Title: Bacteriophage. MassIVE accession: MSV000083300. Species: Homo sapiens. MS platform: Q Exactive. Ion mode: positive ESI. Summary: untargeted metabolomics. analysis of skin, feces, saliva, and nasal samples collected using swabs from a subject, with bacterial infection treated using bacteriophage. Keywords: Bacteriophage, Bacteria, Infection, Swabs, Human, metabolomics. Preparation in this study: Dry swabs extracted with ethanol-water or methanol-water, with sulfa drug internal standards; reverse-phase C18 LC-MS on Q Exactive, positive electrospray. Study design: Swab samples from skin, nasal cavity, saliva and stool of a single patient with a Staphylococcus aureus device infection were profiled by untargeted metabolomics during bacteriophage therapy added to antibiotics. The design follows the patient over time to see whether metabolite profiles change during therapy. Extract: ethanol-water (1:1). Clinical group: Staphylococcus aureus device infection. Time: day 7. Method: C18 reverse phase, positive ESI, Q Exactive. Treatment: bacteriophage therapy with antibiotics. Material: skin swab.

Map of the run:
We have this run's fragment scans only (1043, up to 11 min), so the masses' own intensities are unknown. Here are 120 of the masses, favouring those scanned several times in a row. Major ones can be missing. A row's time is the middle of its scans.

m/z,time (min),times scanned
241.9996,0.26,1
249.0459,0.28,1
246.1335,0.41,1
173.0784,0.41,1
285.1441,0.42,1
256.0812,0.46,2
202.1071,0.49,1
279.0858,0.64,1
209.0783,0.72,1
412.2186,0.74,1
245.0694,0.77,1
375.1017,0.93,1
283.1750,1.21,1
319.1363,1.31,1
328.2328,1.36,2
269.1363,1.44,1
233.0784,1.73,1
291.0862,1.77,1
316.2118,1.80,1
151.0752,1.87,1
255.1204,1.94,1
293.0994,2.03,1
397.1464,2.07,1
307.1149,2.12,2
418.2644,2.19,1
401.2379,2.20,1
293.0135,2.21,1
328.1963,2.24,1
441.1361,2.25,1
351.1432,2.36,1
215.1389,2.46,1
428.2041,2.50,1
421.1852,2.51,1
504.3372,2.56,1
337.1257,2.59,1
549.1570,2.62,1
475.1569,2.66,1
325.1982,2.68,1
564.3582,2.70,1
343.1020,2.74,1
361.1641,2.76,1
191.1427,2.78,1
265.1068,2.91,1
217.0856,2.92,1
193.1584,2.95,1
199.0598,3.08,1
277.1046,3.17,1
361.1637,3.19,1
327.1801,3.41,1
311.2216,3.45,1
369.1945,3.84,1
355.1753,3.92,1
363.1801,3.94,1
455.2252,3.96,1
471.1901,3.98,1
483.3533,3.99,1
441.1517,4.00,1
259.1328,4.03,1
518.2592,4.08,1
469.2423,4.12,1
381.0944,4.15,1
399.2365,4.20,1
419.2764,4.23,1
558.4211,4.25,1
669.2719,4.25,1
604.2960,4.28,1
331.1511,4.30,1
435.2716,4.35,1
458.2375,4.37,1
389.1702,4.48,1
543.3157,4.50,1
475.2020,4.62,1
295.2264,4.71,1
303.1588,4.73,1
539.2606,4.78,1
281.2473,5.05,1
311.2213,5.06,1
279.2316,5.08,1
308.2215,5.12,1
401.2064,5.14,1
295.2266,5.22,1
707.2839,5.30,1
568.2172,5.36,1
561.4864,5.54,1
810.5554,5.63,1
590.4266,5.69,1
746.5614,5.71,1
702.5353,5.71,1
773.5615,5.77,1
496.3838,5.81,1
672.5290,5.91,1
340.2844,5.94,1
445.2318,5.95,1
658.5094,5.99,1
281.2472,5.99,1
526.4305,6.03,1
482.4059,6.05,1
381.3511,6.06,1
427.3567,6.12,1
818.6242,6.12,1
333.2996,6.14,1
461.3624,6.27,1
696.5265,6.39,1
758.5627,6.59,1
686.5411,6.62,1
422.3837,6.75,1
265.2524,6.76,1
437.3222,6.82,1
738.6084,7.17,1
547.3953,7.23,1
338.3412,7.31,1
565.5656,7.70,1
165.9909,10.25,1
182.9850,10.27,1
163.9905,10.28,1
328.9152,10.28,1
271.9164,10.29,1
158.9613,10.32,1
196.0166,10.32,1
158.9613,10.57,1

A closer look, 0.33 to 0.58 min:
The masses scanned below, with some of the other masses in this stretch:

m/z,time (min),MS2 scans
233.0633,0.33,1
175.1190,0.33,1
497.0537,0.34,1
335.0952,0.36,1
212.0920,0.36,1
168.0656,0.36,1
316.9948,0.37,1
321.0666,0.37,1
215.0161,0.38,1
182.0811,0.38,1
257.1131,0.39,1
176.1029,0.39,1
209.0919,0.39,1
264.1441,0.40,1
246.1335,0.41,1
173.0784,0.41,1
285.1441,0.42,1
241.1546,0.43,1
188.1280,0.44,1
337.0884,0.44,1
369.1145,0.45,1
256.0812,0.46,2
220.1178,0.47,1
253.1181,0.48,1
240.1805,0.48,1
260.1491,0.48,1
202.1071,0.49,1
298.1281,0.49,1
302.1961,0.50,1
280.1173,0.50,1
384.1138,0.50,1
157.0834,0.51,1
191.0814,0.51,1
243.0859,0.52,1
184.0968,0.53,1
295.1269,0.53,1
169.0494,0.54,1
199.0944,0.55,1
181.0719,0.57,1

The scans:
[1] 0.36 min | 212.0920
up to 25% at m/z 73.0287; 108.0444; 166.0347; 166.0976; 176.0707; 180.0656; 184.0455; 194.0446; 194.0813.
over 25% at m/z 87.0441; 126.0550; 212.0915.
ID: Likely formula C10H13NO4 ([M+H]+, ion C10H14NO4+). (p = 0.87).
Peak assignments: 73.0287 = C3H5O2+ (C7H9NO2 lost); 87.0441 = C4H7O2+ (C6H7NO2 lost); 108.0444 = C6H6NO+ (C4H8O3 lost); 126.0550 = C6H8NO2+ (C4H6O2 lost); 176.0707 = C10H10NO2+ (2 H2O lost); 180.0656 = C9H10NO3+ (CH4O lost); 194.0813 = C10H12NO3+ (H2O lost); 212.0915 = C10H14NO4+ (precursor)
Chance of each structure for C10H13NO4 [M+H]+: 4-(3-hydroxy-2-methyl-4-oxo-1-pyridinyl)butanoic acid, Cc1c(O)c(=O)ccn1CCCC(=O)O 0.12; 4-[5-hydroxy-2-(hydroxymethyl)pyridin-1-ium-1-yl]butanoate, O=C([O-])CCC[n+]1cc(O)ccc1CO 0.04; other 0.84

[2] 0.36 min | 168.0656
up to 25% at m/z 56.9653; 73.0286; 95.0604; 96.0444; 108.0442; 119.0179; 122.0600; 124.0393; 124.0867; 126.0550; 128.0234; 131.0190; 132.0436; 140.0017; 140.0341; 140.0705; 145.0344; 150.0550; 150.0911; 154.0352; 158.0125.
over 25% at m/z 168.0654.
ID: The ion is C8H10NO3+. (p = 0.98).
Peak assignments: 73.0286 = C3H5O2+ (C5H5NO lost); 96.0444 = C5H6NO+ (C3H4O2 lost); 108.0442 = C6H6NO+ (C2H4O2 lost); 122.0600 = C7H8NO+ (CH2O2 lost); 124.0393 = C6H6NO2+ (C2H4O lost); 126.0550 = C6H8NO2+ (C2H2O lost); 132.0436 = C8H6NO+ (2 H2O lost); 140.0341 = C6H6NO3+ (C2H4 lost); 140.0705 = C7H10NO2+ (CO lost); 150.0550 = C8H8NO2+ (H2O lost); 168.0654 = C8H10NO3+ (precursor)

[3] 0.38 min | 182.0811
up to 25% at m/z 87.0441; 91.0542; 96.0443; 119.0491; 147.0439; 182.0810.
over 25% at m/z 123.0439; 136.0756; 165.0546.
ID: C9H11NO3, seen as [M+H]+. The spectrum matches Tyrosine, NC(Cc1ccc(O)cc1)C(=O)O (MSI level 2). No standard was run, so an isomer is possible.
Peak assignments: 91.0542 = C7H7+ (C2H5NO3 lost); 119.0491 = C8H7O+ (CH5NO2 lost); 123.0439 = C7H7O2+ (C2H5NO lost); 136.0756 = C8H10NO+ (CH2O2 lost); 147.0439 = C9H7O2+ (H2O + NH3 lost); 165.0546 = C9H9O3+ (NH3 lost); 182.0810 = C9H12NO3+ (precursor)

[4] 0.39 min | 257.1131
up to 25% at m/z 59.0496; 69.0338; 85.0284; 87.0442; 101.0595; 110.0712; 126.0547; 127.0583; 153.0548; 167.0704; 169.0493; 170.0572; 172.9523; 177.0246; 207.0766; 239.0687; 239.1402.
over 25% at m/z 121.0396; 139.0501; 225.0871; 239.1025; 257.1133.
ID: Likely formula C11H16N2O5 ([M+H]+, ion C11H17N2O5+). (p = 0.72).
Peak assignments: 59.0496 = C3H7O+ (C8H10N2O4 lost); 69.0338 = C4H5O+ (C7H12N2O4 lost); 85.0284 = C4H5O2+ (C7H12N2O3 lost); 87.0442 = C4H7O2+ (C7H10N2O3 lost); 101.0595 = C5H9O2+ (C6H8N2O3 lost); 121.0396 = C6H5N2O+ (C5H12O4 lost); 126.0547 = C6H8NO2+ (C5H9NO3 lost); 139.0501 = C6H7N2O2+ (C5H10O3 lost); 153.0548 = C8H9O3+ (C3H8N2O2 lost); 167.0704 = C9H11O3+ (C2H6N2O2 lost); 169.0493 = C8H9O4+ (C3H8N2O lost); 207.0766 = C10H11N2O3+; 225.0871 = C10H13N2O4+ (CH4O lost); 239.1025 = C11H15N2O4+ (H2O lost); 257.1133 = C11H17N2O5+ (precursor)

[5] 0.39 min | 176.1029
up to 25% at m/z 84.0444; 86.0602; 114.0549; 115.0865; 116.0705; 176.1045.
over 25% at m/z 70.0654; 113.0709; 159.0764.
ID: Neutral formula C6H13N3O3 ([M+H]+); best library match Citrulline, SMILES OC(=O)C(N)CCCNC(N)=O. No standard was run, so an isomer is possible.
Peak assignments: 70.0654 = C4H8N+ (C2H6N2O3 lost); 86.0602 = C4H8NO+ (C2H6N2O2 lost); 113.0709 = C5H9N2O+ (CH5NO2 lost); 114.0549 = C5H8NO2+ (CH6N2O lost); 115.0865 = C5H11N2O+ (CH3NO2 lost); 116.0705 = C5H10NO2+ from *CCCC(N)C(=O)O; 159.0764 = C6H11N2O3+ (NH3 lost); 176.1045 = C6H14N3O3+ (precursor)

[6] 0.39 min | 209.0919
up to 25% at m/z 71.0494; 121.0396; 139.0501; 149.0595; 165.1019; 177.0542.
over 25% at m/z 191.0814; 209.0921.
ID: The ion is C10H13N2O3+. (p = 1.00).
Peak assignments: 71.0494 = C4H7O+ (C6H6N2O2 lost); 121.0396 = C6H5N2O+ (C4H8O2 lost); 139.0501 = C6H7N2O2+ (C4H6O lost); 149.0595 = C9H9O2+ (CH4N2O lost); 165.1019 = C9H13N2O+ (CO2 lost); 191.0814 = C10H11N2O2+ (H2O lost); 209.0921 = C10H13N2O3+ (precursor)

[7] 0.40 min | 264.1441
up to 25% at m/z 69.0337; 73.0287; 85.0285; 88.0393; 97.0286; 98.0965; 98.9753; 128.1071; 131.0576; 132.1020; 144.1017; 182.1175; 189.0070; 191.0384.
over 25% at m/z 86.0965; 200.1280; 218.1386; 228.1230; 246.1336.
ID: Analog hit: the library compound | CC(C)CC(NC(C=O)C(O)C(O)C(O)CO)C(=O)O | [M+H]+ | delta -30.0106 | -CH2O. Likely C11H21NO6, observed as [M+H]+. Treat the relationship as a lead only.
Peak assignments: 69.0337 = C4H5O+ (C7H17NO5 lost); 85.0285 = C4H5O2+ (C7H17NO4 lost); 86.0965 = C5H12N+ (C6H10O6 lost); 88.0393 = C3H6NO2+ (C8H16O4 lost); 97.0286 = C5H5O2+; 98.0965 = C6H12N+ (C5H10O6 lost); 128.1071 = C7H14NO+ (C4H8O5 lost); 132.1020 = C6H14NO2+ (C5H8O4 lost); 144.1017 = C7H14NO2+ (C4H8O4 lost); 182.1175 = C10H16NO2+; 200.1280 = C10H18NO3+ (CH2O2 + H2O lost); 218.1386 = C10H20NO4+ (CH2O2 lost); 228.1230 = C11H18NO4+ (2 H2O lost); 246.1336 = C11H20NO5+ (H2O lost)

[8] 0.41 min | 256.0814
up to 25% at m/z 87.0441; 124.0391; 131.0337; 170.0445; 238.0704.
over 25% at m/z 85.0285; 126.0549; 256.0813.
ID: The ion is C11H14NO6+. (p = 1.00).
Peak assignments: 85.0285 = C4H5O2+ (C7H9NO4 lost); 87.0441 = C4H7O2+ (C7H7NO4 lost); 124.0391 = C6H6NO2+ (C5H8O4 lost); 126.0549 = C6H8NO2+ (C5H6O4 lost); 131.0337 = C5H7O4+ (C6H7NO2 lost); 170.0445 = C7H8NO4+ (C4H6O2 lost); 238.0704 = C11H12NO5+ (H2O lost); 256.0813 = C11H14NO6+ (precursor)
Chance of each structure for C11H13NO6 [M+H]+: 2-(3-hydroxy-2-methyl-4-oxo-1-pyridinyl)pentanedioic acid, Cc1c(O)c(=O)ccn1C(CCC(=O)O)C(=O)O 0.13; other 0.87

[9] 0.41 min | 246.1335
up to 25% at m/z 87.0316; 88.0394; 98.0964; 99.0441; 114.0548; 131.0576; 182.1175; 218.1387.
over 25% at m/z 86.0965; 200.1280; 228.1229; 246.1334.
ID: Comes out with scan 7, and the two masses fit one molecule, C11H21NO6, as [M+H]+ there and [M+H-H2O]+ here. So this ion is probably C11H20NO5+.
Peak assignments: 86.0965 = C5H12N+ (C6H8O5 lost); 88.0394 = C3H6NO2+ (C8H14O3 lost); 98.0964 = C6H12N+ (C5H8O5 lost); 99.0441 = C5H7O2+ (C6H13NO3 lost); 114.0548 = C5H8NO2+ (C6H12O3 lost); 182.1175 = C10H16NO2+ (CH2O2 + H2O lost); 200.1280 = C10H18NO3+ (CH2O2 lost); 218.1387 = C10H20NO4+ (CO lost); 228.1229 = C11H18NO4+ (H2O lost); 246.1334 = C11H20NO5+ (precursor)

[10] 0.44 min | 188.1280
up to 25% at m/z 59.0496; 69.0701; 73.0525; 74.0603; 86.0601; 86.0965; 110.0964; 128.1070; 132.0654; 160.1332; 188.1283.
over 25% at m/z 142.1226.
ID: The ion is C9H18NO3+. (p = 0.99).
Peak assignments: 59.0496 = C3H7O+ (C6H11NO2 lost); 69.0701 = C5H9+ (C4H9NO3 lost); 74.0603 = C3H8NO+ (C6H10O2 lost); 86.0601 = C4H8NO+ (C5H10O2 lost); 86.0965 = C5H12N+ (C4H6O3 lost); 110.0964 = C7H12N+ (C2H6O3 lost); 128.1070 = C7H14NO+ (C2H4O2 lost); 132.0654 = C5H10NO3+ (C4H8 lost); 142.1226 = C8H16NO+ (CH2O2 lost); 160.1332 = C8H18NO2+ (CO lost); 188.1283 = C9H18NO3+ (precursor)
Chance of each structure for C9H19NO4 [M+H-H2O]+: CC(C)CC(NC(C)C(O)O)C(=O)O 0.15; CCC(C)C(NC(C)C(O)O)C(=O)O 0.03; other 0.82

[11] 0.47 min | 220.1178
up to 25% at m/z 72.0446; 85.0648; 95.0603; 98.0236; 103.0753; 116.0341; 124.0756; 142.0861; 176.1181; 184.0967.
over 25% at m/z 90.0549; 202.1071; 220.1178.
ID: C9H17NO5, seen as [M+H]+. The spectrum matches pantothenic acid, CC(C)(CO)C(O)C(=O)NCCC(=O)O (MSI level 2).
Peak assignments: 72.0446 = C3H6NO+ (C6H12O4 lost); 85.0648 = C5H9O+ (C4H9NO4 lost); 90.0549 = C3H8NO2+ (C6H10O3 lost); 98.0236 = C4H4NO2+; 103.0753 = C5H11O2+ from *C(O)C(C)(C)CO; 116.0341 = C4H6NO3+ from *C(=O)NCCC(=O)O; 124.0756 = C7H10NO+; 142.0861 = C7H12NO2+ (C2H6O3 lost); 184.0967 = C9H14NO3+ (2 H2O lost); 202.1071 = C9H16NO4+ (H2O lost); 220.1178 = C9H18NO5+ (precursor)

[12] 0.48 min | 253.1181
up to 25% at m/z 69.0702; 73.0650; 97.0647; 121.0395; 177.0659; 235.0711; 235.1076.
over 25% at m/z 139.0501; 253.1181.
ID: The ion is C12H17N2O4+. (p = 0.96).
Peak assignments: 69.0702 = C5H9+ (C7H8N2O4 lost); 73.0650 = C4H9O+ (C8H8N2O3 lost); 97.0647 = C6H9O+ (C6H8N2O3 lost); 121.0395 = C6H5N2O+ (C6H12O3 lost); 139.0501 = C6H7N2O2+ (C6H10O2 lost); 177.0659 = C9H9N2O2+ (C3H8O2 lost); 235.1076 = C12H15N2O3+ (H2O lost); 253.1181 = C12H17N2O4+ (precursor)

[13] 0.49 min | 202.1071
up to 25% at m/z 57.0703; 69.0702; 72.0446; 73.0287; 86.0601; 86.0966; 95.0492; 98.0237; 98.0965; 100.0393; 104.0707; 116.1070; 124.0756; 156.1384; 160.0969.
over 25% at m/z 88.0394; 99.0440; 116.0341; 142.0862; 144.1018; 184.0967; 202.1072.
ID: Elutes with scan 11, and the two masses fit one molecule, C9H17NO5, as [M+H]+ there and [M+H-H2O]+ here. So this ion is probably C9H16NO4+.
Peak assignments: 57.0703 = C4H9+ (C5H7NO4 lost); 69.0702 = C5H9+ (C4H7NO4 lost); 72.0446 = C3H6NO+ (C6H10O3 lost); 73.0287 = C3H5O2+ (C6H11NO2 lost); 86.0601 = C4H8NO+ (C5H8O3 lost); 86.0966 = C5H12N+ (C4H4O4 lost); 88.0394 = C3H6NO2+ (C6H10O2 lost); 95.0492 = C6H7O+ (C3H9NO3 lost); 98.0237 = C4H4NO2+ (C5H12O2 lost); 98.0965 = C6H12N+ (C3H4O4 lost); 99.0440 = C5H7O2+ (C4H9NO2 lost); 100.0393 = C4H6NO2+ (C5H10O2 lost); 104.0707 = C4H10NO2+ (C5H6O2 lost); 116.0341 = C4H6NO3+ (C5H10O lost); 116.1070 = C6H14NO+ (C3H2O3 lost); 124.0756 = C7H10NO+ (C2H6O3 lost); 142.0862 = C7H12NO2+ (C2H4O2 lost); 144.1018 = C7H14NO2+ (C2H2O2 lost); 160.0969 = C7H14NO3+ (C2H2O lost); 184.0967 = C9H14NO3+ (H2O lost); 202.1072 = C9H16NO4+ (precursor)

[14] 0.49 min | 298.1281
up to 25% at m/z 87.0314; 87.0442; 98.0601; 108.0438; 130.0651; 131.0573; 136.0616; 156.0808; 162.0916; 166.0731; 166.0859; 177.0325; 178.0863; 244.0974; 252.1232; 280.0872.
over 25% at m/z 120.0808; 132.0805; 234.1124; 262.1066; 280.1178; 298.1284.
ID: Likely formula C14H19NO6 ([M+H]+, ion C14H20NO6+). (p = 0.95).
Peak assignments: 87.0442 = C4H7O2+; 98.0601 = C5H8NO+; 108.0438 = C6H6NO+ (C8H14O5 lost); 120.0808 = C8H10N+ (C6H10O6 lost); 130.0651 = C9H8N+ (C5H12O6 lost); 132.0805 = C9H10N+ (C5H10O6 lost); 156.0808 = C11H10N+; 162.0916 = C10H12NO+ (C4H8O5 lost); 166.0859 = C9H12NO2+ (C5H8O4 lost); 178.0863 = C10H12NO2+ (C4H8O4 lost); 234.1124 = C13H16NO3+ (CH2O2 + H2O lost); 244.0974 = C14H14NO3+ (3 H2O lost); 252.1232 = C13H18NO4+ (CH2O2 lost); 262.1066 = C14H16NO4+ (2 H2O lost); 280.1178 = C14H18NO5+ (H2O lost); 298.1284 = C14H20NO6+ (precursor)
Chance of each structure for C14H19NO6 [M+H]+: O=C(O)C(Cc1ccccc1)NCC1(O)OCC(O)C1O 0.24; O=C(O)C(Cc1ccccc1)NCC(=O)C(O)C(O)CO 0.19; other 0.57

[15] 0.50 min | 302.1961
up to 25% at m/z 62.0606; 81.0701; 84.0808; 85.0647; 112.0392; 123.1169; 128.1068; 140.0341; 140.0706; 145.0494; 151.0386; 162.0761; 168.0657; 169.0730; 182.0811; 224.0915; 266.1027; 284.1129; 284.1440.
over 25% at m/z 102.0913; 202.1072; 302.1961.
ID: Likely formula C15H27NO5 ([M+H]+, ion C15H28NO5+). (p = 0.93).
Peak assignments: 62.0606 = C2H8NO+; 81.0701 = C6H9+; 84.0808 = C5H10N+; 85.0647 = C5H9O+; 102.0913 = C5H12NO+; 112.0392 = C5H6NO2+ (C10H22O3 lost); 123.1169 = C9H15+ (C6H13NO5 lost); 128.1068 = C7H14NO+ (C8H14O4 lost); 140.0341 = C6H6NO3+; 140.0706 = C7H10NO2+ (C8H18O3 lost); 145.0494 = C6H9O4+ (C9H19NO lost); 151.0386 = C8H7O3+; 162.0761 = C6H12NO4+ (C9H16O lost); 202.1072 = C9H16NO4+ (C6H12O lost); 302.1961 = C15H28NO5+ (precursor)

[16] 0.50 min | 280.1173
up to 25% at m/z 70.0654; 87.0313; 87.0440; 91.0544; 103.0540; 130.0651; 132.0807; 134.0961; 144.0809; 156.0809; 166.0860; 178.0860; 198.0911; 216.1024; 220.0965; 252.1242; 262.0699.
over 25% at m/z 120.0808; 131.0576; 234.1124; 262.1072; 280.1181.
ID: Elutes with scan 14, and together they fit one molecule, C14H19NO6, as [M+H]+ there and [M+H-H2O]+ here. That would make the ion C14H18NO5+.
Peak assignments: 70.0654 = C4H8N+; 87.0440 = C4H7O2+ (C10H11NO3 lost); 91.0544 = C7H7+ (C7H11NO5 lost); 103.0540 = C8H7+ (C6H11NO5 lost); 120.0808 = C8H10N+ (C6H8O5 lost); 130.0651 = C9H8N+ (C5H10O5 lost); 132.0807 = C9H10N+ (C5H8O5 lost); 134.0961 = C9H12N+ (C5H6O5 lost); 144.0809 = C10H10N+ (C4H8O5 lost); 156.0809 = C11H10N+ (C3H8O5 lost); 166.0860 = C9H12NO2+ (C5H6O3 lost); 178.0860 = C10H12NO2+ (C4H6O3 lost); 198.0911 = C13H12NO+; 216.1024 = C13H14NO2+ (CH2O2 + H2O lost); 220.0965 = C12H14NO3+ (C2H4O2 lost); 234.1124 = C13H16NO3+ (CH2O2 lost); 262.1072 = C14H16NO4+ (H2O lost); 280.1181 = C14H18NO5+ (precursor)

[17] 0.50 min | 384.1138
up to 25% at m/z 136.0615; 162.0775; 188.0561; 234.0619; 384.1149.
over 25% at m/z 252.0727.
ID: S-N6-succinyladenosine, C14H17N5O8, [M+H]+, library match (level 2). SMILES O=C(O)CC(Nc1ncnc2c1ncn2C1OC(CO)C(O)C1O)C(=O)O No standard was run, so an isomer is possible.
Peak assignments: 136.0615 = C5H6N5+ protonated adenine; 162.0775 = C7H8N5+; 234.0619 = C9H8N5O3+ (C5H10O5 lost); 252.0727 = C9H10N5O4+ from *n1cnc2c(NC(CC(=O)O)C(=O)O)ncnc21; 384.1149 = C14H18N5O8+ (precursor)

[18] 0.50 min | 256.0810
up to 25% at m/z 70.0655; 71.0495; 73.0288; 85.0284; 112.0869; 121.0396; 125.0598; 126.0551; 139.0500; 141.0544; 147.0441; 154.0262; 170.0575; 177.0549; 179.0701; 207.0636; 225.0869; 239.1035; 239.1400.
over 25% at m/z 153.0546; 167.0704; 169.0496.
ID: The ion is C11H14NO6+. (p = 0.99).
Peak assignments: 70.0655 = C4H8N+ (C7H6O6 lost); 71.0495 = C4H7O+ (C7H7NO5 lost); 73.0288 = C3H5O2+ (C8H9NO4 lost); 85.0284 = C4H5O2+ (C7H9NO4 lost); 125.0598 = C7H9O2+ (C4H5NO4 lost); 126.0551 = C6H8NO2+ (C5H6O4 lost); 141.0544 = C7H9O3+ (C4H5NO3 lost); 147.0441 = C9H7O2+ (C2H7NO4 lost); 153.0546 = C8H9O3+ (C3H5NO3 lost); 167.0704 = C9H11O3+ (C2H3NO3 lost); 169.0496 = C8H9O4+ (C3H5NO2 lost); 170.0575 = C8H10O4+•; 177.0549 = C10H9O3+ (CH5NO3 lost); 179.0701 = C10H11O3+ (CH3NO3 lost)

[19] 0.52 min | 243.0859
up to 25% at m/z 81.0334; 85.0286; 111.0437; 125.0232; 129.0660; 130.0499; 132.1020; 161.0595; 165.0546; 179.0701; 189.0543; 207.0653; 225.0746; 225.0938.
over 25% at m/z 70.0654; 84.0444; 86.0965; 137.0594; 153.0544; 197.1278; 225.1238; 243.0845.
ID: Precursor loses H2O to 225.0746, 2 H2O to 207.0653, C5H8O4 to 111.0437, C6H10O5 to 81.0334. By mass alone: 153.0544 C8H9O3+, 125.0232 C6H5O3+, 111.0437 C6H7O2+, 85.0286 C4H5O2+, 84.0444 C4H6NO+, 81.0334 C5H5O+, 70.0654 C4H8N+. Possible markers: 84.0444 (glutamate or glutamine fragment), 70.0654 (proline immonium).

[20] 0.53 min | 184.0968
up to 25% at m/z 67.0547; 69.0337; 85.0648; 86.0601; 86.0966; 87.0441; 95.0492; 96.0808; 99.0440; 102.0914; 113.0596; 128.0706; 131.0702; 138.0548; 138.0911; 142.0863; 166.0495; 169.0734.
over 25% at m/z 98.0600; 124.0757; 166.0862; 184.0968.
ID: Elutes with scan 11, and the two masses fit one molecule, C9H17NO5, as [M+H]+ there and [M+H-2H2O]+ here. So this ion is probably C9H14NO3+.
Peak assignments: 67.0547 = C5H7+ (C4H7NO3 lost); 69.0337 = C4H5O+ (C5H9NO2 lost); 85.0648 = C5H9O+ (C4H5NO2 lost); 86.0601 = C4H8NO+ (C5H6O2 lost); 86.0966 = C5H12N+ (C4H2O3 lost); 87.0441 = C4H7O2+ (C5H7NO lost); 95.0492 = C6H7O+ (C3H7NO2 lost); 96.0808 = C6H10N+ (C3H4O3 lost); 98.0600 = C5H8NO+ (C4H6O2 lost); 99.0440 = C5H7O2+ (C4H7NO lost); 102.0914 = C5H12NO+ (C4H2O2 lost); 113.0596 = C6H9O2+ (C3H5NO lost); 124.0757 = C7H10NO+ (C2H4O2 lost); 128.0706 = C6H10NO2+ (C3H4O lost); 131.0702 = C6H11O3+ (C3H3N lost); 138.0548 = C7H8NO2+ (C2H6O lost); 138.0911 = C8H12NO+ (CH2O2 lost); 142.0863 = C7H12NO2+ (C2H2O lost); 166.0862 = C9H12NO2+ (H2O lost); 184.0968 = C9H14NO3+ (precursor)

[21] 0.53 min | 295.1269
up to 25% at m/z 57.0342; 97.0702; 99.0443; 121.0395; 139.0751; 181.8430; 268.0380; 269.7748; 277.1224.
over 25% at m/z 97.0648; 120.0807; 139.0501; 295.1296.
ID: Likely formula C14H18N2O5 ([M+H]+, ion C14H19N2O5+). (p = 0.75).
Peak assignments: 57.0342 = C3H5O+; 97.0648 = C6H9O+ (C8H10N2O4 lost); 99.0443 = C5H7O2+ (C9H12N2O3 lost); 120.0807 = C8H10N+ (C6H9NO5 lost); 121.0395 = C6H5N2O+ (C8H14O4 lost); 139.0501 = C6H7N2O2+ (C8H12O3 lost); 139.0751 = C8H11O2+ (C6H8N2O3 lost); 295.1296 = C14H19N2O5+ (precursor)

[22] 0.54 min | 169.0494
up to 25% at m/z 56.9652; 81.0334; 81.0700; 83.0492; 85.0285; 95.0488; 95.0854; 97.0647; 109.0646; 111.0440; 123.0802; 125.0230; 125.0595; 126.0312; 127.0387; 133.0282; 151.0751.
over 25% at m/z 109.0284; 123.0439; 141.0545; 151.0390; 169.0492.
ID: The ion is C8H9O4+. (p = 1.00).
Peak assignments: 81.0334 = C5H5O+ (C3H4O3 lost); 81.0700 = C6H9+ (C2O4 lost); 83.0492 = C5H7O+ (C3H2O3 lost); 85.0285 = C4H5O2+ (C4H4O2 lost); 95.0488 = C6H7O+ (C2H2O3 lost); 97.0647 = C6H9O+ (C2O3 lost); 109.0284 = C6H5O2+ (C2H4O2 lost); 111.0440 = C6H7O2+ (C2H2O2 lost); 123.0439 = C7H7O2+ (CH2O2 lost); 125.0230 = C6H5O3+ (C2H4O lost); 125.0595 = C7H9O2+ (CO2 lost); 126.0312 = C6H6O3+•; 127.0387 = C6H7O3+ (C2H2O lost); 133.0282 = C8H5O2+ (2 H2O lost); 141.0545 = C7H9O3+ (CO lost); 151.0390 = C8H7O3+ (H2O lost); 169.0492 = C8H9O4+ (precursor)

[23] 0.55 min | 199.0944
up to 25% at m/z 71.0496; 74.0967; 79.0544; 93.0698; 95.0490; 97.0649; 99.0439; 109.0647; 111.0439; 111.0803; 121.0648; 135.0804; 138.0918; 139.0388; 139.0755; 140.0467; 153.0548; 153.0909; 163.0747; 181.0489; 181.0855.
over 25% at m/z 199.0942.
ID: Tentative composition C8H16NaO4+. Another ion of the same compound would help confirm this. (p = 0.64).
Peak assignments: 71.0496 = C4H7O+ (C4H9NaO3 lost); 79.0544 = C6H7+; 93.0698 = C7H9+; 95.0490 = C6H7O+; 97.0649 = C6H9O+; 99.0439 = C5H7O2+; 109.0647 = C7H9O+; 111.0439 = C6H7O2+; 111.0803 = C7H11O+; 121.0648 = C8H9O+; 139.0755 = C8H11O2+; 199.0942 = C8H16NaO4+ (precursor)

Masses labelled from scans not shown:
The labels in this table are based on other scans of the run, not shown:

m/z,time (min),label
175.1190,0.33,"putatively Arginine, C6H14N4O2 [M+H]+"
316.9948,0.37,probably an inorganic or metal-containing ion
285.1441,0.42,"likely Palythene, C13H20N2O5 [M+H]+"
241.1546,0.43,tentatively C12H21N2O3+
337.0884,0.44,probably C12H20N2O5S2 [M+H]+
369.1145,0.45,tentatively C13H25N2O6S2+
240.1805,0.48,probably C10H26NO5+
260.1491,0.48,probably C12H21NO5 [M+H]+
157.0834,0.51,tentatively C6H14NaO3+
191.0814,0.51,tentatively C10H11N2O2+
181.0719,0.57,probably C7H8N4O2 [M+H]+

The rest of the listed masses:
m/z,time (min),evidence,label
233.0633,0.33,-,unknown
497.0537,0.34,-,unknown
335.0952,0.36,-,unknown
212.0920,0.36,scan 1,probably C10H13NO4 [M+H]+
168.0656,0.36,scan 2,C8H10NO3+
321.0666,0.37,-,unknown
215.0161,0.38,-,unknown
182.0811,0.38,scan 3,"putatively Tyrosine, C9H11NO3 [M+H]+"
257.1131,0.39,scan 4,probably C11H16N2O5 [M+H]+
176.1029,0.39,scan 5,"putatively Citrulline, C6H13N3O3 [M+H]+"
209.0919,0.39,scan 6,C10H13N2O3+
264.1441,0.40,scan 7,probably C11H21NO6 [M+H]+
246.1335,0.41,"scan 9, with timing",probably [M+H-H2O]+ of the molecule that gives 264.1441 (C11H21NO6)
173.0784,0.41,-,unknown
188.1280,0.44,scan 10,C9H18NO3+
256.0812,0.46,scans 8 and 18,C11H14NO6+
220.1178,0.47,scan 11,"putatively pantothenic acid, C9H17NO5 [M+H]+"
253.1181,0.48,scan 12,C12H17N2O4+
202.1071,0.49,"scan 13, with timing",probably [M+H-H2O]+ of the molecule that gives 220.1178 (putatively pantothenic acid)
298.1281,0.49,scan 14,probably C14H19NO6 [M+H]+
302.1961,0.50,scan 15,probably C15H27NO5 [M+H]+
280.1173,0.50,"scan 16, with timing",probably [M+H-H2O]+ of the molecule that gives 298.1281 (C14H19NO6)
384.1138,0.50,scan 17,"putatively S-N6-succinyladenosine, C14H17N5O8 [M+H]+"
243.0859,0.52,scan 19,unknown
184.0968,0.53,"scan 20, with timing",probably [M+H-2H2O]+ of the molecule that gives 220.1178 (putatively pantothenic acid)
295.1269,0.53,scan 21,probably C14H18N2O5 [M+H]+
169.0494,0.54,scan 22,C8H9O4+
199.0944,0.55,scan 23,tentatively C8H16NaO4+

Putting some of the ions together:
- At 0.40 min, 2 masses probably come from one molecule, C11H21NO6: 264.1441 [M+H]+ and 246.1335 [M+H-H2O]+.
- At 0.47 min, 3 masses probably come from one molecule, putatively pantothenic acid (C9H17NO5): 220.1178 [M+H]+, 202.1071 [M+H-H2O]+ and 184.0968 [M+H-2H2O]+.
- At 0.49 min, 2 masses probably come from one molecule, C14H19NO6: 298.1281 [M+H]+ and 280.1173 [M+H-H2O]+.